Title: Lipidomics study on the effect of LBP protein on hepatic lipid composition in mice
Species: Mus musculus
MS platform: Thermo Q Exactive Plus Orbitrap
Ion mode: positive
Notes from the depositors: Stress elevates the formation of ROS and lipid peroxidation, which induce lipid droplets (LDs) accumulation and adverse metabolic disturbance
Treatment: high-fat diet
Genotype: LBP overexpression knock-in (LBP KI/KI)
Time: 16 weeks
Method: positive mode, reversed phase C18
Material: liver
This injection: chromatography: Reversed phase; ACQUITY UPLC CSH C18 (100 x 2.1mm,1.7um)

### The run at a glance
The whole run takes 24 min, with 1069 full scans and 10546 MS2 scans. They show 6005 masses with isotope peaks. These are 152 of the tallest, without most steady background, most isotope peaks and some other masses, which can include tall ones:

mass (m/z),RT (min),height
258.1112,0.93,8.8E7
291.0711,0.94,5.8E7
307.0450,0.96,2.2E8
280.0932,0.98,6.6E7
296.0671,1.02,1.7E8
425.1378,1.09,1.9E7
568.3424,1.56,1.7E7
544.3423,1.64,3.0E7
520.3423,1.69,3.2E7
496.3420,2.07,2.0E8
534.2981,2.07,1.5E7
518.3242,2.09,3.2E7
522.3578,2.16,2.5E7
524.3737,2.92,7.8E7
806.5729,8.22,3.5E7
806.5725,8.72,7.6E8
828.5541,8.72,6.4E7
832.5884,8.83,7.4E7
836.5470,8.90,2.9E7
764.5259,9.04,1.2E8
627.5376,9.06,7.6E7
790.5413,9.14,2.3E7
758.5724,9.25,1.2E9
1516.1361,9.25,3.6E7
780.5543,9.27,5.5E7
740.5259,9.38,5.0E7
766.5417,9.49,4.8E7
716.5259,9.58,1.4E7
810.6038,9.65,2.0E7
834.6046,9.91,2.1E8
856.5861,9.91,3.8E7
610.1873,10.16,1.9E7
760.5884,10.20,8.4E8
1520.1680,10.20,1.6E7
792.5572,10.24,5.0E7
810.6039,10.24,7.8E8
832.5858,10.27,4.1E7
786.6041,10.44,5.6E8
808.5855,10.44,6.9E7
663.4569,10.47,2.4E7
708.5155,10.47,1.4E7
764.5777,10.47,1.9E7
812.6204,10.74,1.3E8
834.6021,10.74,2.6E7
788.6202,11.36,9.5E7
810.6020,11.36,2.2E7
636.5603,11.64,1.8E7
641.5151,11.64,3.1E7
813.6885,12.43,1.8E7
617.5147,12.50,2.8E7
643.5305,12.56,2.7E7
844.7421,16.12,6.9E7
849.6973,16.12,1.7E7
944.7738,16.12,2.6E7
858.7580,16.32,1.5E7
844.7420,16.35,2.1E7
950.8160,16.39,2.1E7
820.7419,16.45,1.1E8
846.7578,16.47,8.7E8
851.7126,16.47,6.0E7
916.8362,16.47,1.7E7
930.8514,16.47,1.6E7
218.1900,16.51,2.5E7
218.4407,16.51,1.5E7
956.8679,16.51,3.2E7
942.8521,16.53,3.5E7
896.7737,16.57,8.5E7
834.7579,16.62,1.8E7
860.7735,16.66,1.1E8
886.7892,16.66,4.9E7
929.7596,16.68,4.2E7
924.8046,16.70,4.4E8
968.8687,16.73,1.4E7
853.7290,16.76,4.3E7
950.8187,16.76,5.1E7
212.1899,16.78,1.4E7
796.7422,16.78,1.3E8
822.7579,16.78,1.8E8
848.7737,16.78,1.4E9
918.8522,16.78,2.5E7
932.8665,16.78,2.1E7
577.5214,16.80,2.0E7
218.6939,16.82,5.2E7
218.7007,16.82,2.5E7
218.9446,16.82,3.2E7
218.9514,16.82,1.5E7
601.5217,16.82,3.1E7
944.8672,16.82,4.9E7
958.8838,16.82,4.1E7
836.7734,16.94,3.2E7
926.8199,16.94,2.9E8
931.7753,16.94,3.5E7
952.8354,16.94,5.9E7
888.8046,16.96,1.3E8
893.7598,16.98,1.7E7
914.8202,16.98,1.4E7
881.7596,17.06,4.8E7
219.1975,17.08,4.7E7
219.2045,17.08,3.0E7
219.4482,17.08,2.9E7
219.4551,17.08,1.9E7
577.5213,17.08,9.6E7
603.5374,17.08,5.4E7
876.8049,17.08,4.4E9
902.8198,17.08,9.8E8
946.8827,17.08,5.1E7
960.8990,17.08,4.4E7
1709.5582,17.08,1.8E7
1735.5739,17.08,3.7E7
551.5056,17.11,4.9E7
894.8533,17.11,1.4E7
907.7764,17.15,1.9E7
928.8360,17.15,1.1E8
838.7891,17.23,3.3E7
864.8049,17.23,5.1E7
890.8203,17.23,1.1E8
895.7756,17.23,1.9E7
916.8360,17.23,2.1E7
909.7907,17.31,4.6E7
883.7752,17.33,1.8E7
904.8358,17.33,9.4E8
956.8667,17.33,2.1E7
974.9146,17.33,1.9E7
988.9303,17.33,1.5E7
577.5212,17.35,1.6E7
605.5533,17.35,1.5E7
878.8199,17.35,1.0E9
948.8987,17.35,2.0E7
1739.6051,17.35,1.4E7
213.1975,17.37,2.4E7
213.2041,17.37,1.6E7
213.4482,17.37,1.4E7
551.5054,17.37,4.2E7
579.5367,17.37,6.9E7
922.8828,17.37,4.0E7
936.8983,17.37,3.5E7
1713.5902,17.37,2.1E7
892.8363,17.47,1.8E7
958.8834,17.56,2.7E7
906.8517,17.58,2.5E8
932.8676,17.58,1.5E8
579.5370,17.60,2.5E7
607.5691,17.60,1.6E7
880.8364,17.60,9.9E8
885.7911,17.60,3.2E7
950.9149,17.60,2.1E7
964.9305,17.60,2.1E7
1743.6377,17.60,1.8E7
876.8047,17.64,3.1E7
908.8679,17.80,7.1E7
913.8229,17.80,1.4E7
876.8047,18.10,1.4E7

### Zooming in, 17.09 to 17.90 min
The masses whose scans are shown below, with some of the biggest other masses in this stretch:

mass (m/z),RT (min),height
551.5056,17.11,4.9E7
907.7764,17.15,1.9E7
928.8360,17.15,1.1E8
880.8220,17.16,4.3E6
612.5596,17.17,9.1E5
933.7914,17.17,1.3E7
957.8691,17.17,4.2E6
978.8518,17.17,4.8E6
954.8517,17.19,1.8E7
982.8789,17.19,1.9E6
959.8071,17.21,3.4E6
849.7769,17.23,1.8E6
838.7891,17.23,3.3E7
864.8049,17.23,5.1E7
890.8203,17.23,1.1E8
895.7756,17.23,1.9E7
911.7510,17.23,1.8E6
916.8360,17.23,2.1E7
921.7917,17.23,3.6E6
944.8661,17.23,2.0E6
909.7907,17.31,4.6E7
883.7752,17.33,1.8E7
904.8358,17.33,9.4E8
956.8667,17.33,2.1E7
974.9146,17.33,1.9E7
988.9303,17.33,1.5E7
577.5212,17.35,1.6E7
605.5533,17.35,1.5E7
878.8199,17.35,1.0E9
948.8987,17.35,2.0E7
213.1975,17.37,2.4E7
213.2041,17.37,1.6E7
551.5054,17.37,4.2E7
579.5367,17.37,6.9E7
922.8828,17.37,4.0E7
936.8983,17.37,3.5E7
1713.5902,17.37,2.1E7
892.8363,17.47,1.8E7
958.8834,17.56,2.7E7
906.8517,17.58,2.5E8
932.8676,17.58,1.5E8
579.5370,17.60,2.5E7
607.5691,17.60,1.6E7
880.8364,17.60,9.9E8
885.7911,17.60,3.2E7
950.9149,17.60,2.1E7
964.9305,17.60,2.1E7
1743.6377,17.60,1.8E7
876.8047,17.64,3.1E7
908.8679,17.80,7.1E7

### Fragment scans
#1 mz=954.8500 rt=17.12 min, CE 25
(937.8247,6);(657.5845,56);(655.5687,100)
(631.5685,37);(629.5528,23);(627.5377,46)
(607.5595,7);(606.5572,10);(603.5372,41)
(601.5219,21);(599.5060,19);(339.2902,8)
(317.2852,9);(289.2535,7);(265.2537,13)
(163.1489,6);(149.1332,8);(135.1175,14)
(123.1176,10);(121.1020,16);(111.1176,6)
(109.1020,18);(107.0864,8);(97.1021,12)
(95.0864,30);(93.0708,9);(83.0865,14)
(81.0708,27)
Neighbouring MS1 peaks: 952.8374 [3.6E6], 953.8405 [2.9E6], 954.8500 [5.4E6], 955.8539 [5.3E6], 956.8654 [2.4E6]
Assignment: Assigned product ions: 657.5845 C43H77O4+, 627.5377 C41H71O4+. Composition C61H112NO6+; not identified further. Confidence 0.95.

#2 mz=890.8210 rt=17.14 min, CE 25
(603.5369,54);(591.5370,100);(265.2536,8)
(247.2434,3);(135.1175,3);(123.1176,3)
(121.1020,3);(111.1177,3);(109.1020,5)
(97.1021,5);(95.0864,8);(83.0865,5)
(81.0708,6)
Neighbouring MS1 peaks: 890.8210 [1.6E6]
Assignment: Assigned ions: 109.1020 C8H13+, 95.0864 C7H11+, 83.0865 C6H11+, 81.0708 C6H9+. [M+NH4]+ of TG 53:2, C56H104O6 (rule-based lipid annotation).

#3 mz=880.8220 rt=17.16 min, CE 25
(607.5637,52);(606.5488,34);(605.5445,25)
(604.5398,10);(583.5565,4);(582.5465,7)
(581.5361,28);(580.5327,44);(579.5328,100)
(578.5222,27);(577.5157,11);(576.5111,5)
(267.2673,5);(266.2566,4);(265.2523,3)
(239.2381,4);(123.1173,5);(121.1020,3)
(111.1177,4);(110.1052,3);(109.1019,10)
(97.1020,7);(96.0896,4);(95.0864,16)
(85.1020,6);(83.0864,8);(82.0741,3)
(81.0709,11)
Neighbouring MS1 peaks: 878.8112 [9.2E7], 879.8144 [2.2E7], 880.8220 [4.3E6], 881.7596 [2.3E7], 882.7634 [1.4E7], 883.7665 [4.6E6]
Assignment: By mass alone: 109.1019 C8H13+, 97.1020 C7H13+, 95.0864 C7H11+, 83.0864 C6H11+, 81.0709 C6H9+. Formula: undetermined. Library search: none.

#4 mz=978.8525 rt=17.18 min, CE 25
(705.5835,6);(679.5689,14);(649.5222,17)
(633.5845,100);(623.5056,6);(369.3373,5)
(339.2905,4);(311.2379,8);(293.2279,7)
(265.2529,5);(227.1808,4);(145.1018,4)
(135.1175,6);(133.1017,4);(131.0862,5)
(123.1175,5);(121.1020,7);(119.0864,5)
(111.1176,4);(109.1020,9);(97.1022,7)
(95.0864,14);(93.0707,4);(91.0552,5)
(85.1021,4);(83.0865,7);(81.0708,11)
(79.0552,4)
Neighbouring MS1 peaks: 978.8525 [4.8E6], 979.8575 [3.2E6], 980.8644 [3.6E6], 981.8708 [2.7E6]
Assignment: Assigned product ions: 679.5689 C45H75O4+, 649.5222 C43H69O4+, 633.5845 C41H77O4+, 109.1020 C8H13+, 95.0864 C7H11+, 81.0708 C6H9+. Ion C63H112NO6+, likely [M+NH4]+ of C63H108O6; structure open. Confidence 0.98.

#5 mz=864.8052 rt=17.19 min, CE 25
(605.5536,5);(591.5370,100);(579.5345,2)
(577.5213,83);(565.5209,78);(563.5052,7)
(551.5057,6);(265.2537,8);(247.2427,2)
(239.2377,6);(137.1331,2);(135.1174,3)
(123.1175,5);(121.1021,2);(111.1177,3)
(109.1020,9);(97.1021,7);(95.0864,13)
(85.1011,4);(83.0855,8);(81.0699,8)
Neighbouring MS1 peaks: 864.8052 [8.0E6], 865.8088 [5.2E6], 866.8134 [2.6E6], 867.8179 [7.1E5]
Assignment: Fragments: 265.2537 C18H33O+, 109.1020 C8H13+, 95.0864 C7H11+. Lipid: TG 51:1 (C54H102O6, [M+NH4]+).

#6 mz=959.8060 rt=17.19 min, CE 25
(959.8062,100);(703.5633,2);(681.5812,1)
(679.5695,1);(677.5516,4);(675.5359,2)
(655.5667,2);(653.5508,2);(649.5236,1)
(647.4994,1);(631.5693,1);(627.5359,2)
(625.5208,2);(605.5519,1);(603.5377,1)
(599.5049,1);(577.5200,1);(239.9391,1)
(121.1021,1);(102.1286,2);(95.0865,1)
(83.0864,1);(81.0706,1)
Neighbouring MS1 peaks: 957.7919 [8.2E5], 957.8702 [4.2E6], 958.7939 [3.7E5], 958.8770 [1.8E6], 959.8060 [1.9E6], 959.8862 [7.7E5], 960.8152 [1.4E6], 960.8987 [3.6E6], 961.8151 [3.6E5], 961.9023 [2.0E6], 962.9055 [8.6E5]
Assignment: Best ion formula, uncertain: C61H108NaO6+.

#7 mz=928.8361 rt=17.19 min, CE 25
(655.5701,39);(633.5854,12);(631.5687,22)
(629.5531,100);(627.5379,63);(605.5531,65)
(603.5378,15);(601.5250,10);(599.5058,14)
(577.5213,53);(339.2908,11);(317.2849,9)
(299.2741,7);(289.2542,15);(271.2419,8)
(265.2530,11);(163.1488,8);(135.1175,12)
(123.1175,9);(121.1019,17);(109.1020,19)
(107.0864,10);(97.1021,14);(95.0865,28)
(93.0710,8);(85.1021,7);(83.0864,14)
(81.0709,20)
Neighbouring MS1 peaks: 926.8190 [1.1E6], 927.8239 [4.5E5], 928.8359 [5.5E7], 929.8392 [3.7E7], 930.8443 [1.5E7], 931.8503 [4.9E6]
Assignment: Fragments: 655.5701 C43H75O4+, 631.5687 C41H75O4+, 629.5531 C41H73O4+, 627.5379 C41H71O4+, 605.5531 C39H73O4+, 95.0865 C7H11+. Lipid: TG 56:4 (C59H106O6, [M+NH4]+).

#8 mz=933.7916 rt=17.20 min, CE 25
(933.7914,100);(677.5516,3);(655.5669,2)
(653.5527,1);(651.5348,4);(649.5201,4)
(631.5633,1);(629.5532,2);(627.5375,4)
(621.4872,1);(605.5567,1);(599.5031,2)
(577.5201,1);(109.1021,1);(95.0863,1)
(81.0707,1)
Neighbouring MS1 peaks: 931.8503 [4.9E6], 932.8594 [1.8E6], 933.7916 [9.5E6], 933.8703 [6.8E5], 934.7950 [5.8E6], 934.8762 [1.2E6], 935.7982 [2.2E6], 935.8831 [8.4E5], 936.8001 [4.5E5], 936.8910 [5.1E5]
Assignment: Elutes with scan 7, and together they fit one molecule, C59H106O6, as [M+NH4]+ there and [M+Na]+ here. The ion is then C59H106NaO6+.

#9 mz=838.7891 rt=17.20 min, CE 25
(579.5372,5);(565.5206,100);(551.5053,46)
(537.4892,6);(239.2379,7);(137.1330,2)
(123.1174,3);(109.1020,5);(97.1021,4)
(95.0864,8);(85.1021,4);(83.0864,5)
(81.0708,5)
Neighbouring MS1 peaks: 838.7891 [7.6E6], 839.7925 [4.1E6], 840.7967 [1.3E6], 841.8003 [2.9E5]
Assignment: Fragment formulas: 579.5372 C37H71O4+, 95.0864 C7H11+, 83.0864 C6H11+, 81.0708 C6H9+. Level 3: TG 49:0 | C52H100O6 | [M+NH4]+.

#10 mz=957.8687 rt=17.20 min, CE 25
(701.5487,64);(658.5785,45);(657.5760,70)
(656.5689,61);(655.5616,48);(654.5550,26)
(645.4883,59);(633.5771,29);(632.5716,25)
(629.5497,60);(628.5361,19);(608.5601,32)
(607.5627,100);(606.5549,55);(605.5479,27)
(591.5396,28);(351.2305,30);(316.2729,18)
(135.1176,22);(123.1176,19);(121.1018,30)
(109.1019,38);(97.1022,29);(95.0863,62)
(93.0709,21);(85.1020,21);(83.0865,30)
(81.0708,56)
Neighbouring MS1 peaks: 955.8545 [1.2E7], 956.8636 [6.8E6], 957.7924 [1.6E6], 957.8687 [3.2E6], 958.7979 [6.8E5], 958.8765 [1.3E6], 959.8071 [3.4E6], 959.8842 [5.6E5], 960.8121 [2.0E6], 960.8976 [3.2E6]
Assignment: Composition C61H114NO6+; not identified further. What was isolated is the M+1 isotope of that ion. Confidence 0.94.

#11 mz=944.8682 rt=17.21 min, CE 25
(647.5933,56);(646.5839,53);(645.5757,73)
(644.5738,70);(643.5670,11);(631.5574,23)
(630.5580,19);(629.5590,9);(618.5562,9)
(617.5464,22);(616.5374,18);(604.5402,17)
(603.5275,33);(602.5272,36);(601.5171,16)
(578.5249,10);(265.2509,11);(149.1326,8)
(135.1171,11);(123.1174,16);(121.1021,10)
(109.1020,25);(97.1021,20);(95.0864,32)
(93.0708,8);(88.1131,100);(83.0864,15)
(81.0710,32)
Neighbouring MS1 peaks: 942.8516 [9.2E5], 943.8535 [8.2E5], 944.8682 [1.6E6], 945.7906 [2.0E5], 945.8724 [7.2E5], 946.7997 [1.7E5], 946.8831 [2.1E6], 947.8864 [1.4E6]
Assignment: Fragments: 646.5839 C41H76NO4+, 109.1020 C8H13+, 95.0864 C7H11+, 81.0710 C6H9+. Composition C60H114NO6+; not identified further. Confidence 0.92. Likely class: Glycerolipids.

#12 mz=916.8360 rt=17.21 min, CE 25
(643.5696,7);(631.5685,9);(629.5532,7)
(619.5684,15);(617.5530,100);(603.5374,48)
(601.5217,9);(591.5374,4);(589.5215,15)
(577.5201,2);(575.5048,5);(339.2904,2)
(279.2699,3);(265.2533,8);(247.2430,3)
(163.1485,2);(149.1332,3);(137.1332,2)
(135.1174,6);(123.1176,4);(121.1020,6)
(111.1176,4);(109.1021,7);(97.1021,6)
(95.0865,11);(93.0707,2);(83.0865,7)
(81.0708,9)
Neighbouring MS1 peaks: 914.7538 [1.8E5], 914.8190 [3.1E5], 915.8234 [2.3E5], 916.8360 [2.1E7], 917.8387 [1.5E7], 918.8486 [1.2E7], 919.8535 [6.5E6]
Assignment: Assigned product ions: 617.5530 C40H73O4+, 603.5374 C39H71O4+, 95.0865 C7H11+. Lipid: TG 55:3 (C58H106O6, [M+NH4]+). Only the total of carbons and double bonds is known.

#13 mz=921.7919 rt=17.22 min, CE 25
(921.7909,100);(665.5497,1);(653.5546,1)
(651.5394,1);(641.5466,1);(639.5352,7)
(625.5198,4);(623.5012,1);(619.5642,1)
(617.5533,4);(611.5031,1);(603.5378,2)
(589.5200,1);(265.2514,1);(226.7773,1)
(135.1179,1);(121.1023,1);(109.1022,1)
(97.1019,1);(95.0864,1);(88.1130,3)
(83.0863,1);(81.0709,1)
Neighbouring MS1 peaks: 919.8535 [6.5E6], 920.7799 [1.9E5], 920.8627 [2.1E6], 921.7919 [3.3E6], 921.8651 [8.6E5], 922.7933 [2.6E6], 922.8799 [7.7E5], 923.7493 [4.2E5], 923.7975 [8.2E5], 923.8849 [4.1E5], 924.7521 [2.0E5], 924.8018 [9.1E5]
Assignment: Appears at about the same time as scan 12, and the two masses fit one molecule, C58H106O6, as [M+NH4]+ there and [M+Na]+ here. The ion is then C58H106NaO6+.

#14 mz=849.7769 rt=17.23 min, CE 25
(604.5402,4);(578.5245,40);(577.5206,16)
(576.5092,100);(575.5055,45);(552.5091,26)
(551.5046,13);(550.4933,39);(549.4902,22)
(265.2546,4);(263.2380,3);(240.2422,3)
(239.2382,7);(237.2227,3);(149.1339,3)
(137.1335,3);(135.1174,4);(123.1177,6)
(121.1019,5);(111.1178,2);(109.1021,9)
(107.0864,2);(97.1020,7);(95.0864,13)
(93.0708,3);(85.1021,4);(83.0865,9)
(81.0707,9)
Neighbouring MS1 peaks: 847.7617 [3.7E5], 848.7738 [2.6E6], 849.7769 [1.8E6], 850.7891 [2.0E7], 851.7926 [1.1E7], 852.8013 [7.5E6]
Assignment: Composition C53H102NO6+; not identified further. What was isolated is the M+1 isotope of that ion.

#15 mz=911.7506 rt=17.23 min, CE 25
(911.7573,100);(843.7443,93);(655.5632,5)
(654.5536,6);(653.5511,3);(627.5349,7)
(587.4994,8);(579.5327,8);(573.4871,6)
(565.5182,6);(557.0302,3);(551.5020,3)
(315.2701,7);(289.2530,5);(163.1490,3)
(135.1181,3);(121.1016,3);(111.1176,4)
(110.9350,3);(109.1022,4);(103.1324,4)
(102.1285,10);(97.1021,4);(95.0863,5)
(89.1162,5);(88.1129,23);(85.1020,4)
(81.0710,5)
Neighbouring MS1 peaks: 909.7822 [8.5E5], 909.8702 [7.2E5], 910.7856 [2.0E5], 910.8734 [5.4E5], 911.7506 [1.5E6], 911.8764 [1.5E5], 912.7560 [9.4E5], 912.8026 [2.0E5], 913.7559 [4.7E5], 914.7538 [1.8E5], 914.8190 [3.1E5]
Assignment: Comes out with scan 2, and together they fit one molecule, C56H104O6, as [M+NH4]+ there and [M+K]+ here. The ion is then C56H104KO6+.

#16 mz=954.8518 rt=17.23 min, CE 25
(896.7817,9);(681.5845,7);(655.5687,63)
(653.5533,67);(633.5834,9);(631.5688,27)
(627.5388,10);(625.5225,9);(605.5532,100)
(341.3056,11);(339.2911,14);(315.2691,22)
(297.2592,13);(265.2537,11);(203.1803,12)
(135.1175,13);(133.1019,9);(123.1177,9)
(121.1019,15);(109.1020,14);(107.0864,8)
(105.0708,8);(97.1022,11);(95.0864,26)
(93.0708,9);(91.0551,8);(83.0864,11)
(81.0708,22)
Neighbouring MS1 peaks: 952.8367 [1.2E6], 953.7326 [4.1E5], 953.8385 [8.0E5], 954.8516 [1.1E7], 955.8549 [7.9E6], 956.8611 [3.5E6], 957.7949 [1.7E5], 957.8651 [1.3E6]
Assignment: Fragments: 653.5533 C43H73O4+, 631.5688 C41H75O4+, 605.5532 C39H73O4+, 121.1019 C9H13+, 95.0864 C7H11+, 81.0708 C6H9+. triacylglycerol; TG 58:5; C61H108O6; [M+NH4]+.

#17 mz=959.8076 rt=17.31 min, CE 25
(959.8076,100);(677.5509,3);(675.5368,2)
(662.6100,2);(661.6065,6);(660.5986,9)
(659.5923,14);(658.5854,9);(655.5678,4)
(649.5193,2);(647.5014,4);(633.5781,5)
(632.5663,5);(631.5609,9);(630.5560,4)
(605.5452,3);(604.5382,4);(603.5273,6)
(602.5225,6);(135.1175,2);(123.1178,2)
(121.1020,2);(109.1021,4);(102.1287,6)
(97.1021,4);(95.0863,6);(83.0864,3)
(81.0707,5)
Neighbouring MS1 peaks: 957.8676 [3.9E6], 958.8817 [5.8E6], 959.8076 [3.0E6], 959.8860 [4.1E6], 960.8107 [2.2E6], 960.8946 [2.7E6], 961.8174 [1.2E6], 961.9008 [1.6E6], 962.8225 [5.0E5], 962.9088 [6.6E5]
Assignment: Appears at about the same time as scan 16, and the two masses fit one molecule, C61H108O6, as [M+NH4]+ there and [M+Na]+ here. So this ion is probably C61H108NaO6+.

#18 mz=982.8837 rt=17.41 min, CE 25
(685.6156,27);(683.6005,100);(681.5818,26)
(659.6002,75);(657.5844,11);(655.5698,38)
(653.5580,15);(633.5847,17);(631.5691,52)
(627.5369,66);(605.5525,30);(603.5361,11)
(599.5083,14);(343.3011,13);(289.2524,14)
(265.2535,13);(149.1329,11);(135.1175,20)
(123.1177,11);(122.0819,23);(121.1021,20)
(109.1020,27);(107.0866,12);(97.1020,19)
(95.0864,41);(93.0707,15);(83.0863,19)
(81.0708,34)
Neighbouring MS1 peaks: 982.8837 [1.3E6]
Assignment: Fragments: 683.6005 C45H79O4+, 659.6002 C43H79O4+, 631.5691 C41H75O4+. Composition C63H116NO6+; not identified further. Confidence 0.99. Likely class: Glycerolipids.

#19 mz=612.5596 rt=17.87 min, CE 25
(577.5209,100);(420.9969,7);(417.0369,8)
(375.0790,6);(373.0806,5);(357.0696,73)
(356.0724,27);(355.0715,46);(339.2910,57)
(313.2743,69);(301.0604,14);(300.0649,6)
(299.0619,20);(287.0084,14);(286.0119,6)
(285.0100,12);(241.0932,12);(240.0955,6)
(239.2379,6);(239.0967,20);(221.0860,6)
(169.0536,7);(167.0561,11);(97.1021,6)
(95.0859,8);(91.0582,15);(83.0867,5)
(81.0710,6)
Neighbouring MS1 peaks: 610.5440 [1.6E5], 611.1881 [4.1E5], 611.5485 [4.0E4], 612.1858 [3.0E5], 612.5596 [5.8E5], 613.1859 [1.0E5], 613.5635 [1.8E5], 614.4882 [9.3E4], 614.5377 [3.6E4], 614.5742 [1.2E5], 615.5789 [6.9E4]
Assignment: Fragment formulas: 339.2910 C21H39O3+, 95.0859 C7H11+. Fragments are those of a diacylglycerol. Mass fits DG 16:0_18:1, C37H70O5, as [M+NH4]+.

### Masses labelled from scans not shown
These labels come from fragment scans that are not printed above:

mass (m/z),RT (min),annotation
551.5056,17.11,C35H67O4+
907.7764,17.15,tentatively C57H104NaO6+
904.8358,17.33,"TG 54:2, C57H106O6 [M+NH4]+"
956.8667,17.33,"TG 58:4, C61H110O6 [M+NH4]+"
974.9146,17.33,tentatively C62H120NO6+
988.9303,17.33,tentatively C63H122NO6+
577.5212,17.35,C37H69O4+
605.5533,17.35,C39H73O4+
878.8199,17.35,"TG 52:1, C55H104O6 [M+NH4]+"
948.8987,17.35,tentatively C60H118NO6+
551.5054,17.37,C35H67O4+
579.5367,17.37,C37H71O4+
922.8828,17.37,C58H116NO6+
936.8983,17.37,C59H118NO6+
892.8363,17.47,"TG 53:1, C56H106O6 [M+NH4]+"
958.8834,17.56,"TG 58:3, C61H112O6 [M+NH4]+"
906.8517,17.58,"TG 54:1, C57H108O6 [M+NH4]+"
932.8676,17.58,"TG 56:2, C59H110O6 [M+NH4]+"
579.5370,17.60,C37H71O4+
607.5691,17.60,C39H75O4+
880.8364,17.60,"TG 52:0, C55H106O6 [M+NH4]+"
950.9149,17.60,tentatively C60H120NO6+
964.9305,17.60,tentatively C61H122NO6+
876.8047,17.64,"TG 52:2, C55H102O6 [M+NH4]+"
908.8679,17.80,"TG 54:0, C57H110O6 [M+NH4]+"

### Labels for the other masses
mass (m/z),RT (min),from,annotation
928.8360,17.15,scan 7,"TG 56:4, C59H106O6 [M+NH4]+"
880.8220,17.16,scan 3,unknown
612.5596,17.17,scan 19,"DG 16:0_18:1, C37H70O5 [M+NH4]+"
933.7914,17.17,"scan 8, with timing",probably [M+Na]+ of the molecule that gives 928.8360 (TG 56:4)
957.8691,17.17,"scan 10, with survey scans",probably an isotope peak of 956.8629
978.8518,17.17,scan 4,probably C63H108O6 [M+NH4]+
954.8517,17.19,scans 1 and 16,"TG 58:5, C61H108O6 [M+NH4]+"
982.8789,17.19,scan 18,C63H116NO6+
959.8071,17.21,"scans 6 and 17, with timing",probably [M+Na]+ of the molecule that gives 954.8517 (TG 58:5)
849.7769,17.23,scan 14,perhaps an isotope peak of C53H102NO6+
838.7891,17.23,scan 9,"TG 49:0, C52H100O6 [M+NH4]+"
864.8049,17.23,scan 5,"TG 51:1, C54H102O6 [M+NH4]+"
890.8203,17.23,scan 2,"TG 53:2, C56H104O6 [M+NH4]+"
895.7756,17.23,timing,probably [M+Na]+ of the molecule that gives 890.8203 (TG 53:2)
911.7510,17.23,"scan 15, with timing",probably [M+K]+ of the molecule that gives 890.8203 (TG 53:2)
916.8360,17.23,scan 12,"TG 55:3, C58H106O6 [M+NH4]+"
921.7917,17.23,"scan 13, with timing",probably [M+Na]+ of the molecule that gives 916.8360 (TG 55:3)
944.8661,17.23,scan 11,C60H114NO6+
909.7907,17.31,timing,probably [M+Na]+ of the molecule that gives 904.8358 (TG 54:2)
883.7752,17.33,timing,probably [M+Na]+ of the molecule that gives 878.8199 (TG 52:1)
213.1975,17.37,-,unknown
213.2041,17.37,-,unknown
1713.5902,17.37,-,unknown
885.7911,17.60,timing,probably [M+Na]+ of the molecule that gives 880.8364 (TG 52:0)
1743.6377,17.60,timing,probably [2M+NH4]+ of the molecule that gives 880.8364 (TG 52:0)

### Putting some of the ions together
- At 17.15 min, 2 masses probably come from one molecule, TG 56:4 (C59H106O6): 928.8360 [M+NH4]+ and 933.7914 [M+Na]+.
- At 17.19 min, 2 masses probably come from one molecule, TG 58:5 (C61H108O6): 954.8517 [M+NH4]+ and 959.8071 [M+Na]+.
- At 17.23 min, 3 masses probably come from one molecule, TG 53:2 (C56H104O6): 890.8203 [M+NH4]+, 895.7756 [M+Na]+ and 911.7510 [M+K]+.
- At 17.23 min, 2 masses probably come from one molecule, TG 55:3 (C58H106O6): 916.8360 [M+NH4]+ and 921.7917 [M+Na]+.
- At 17.33 min, 2 masses probably come from one molecule, TG 54:2 (C57H106O6): 904.8358 [M+NH4]+ and 909.7907 [M+Na]+.
- At 17.35 min, 2 masses probably come from one molecule, TG 52:1 (C55H104O6): 878.8199 [M+NH4]+ and 883.7752 [M+Na]+.
- At 17.60 min, 3 masses probably come from one molecule, TG 52:0 (C55H106O6): 880.8364 [M+NH4]+, 885.7911 [M+Na]+ and 1743.6377 [2M+NH4]+.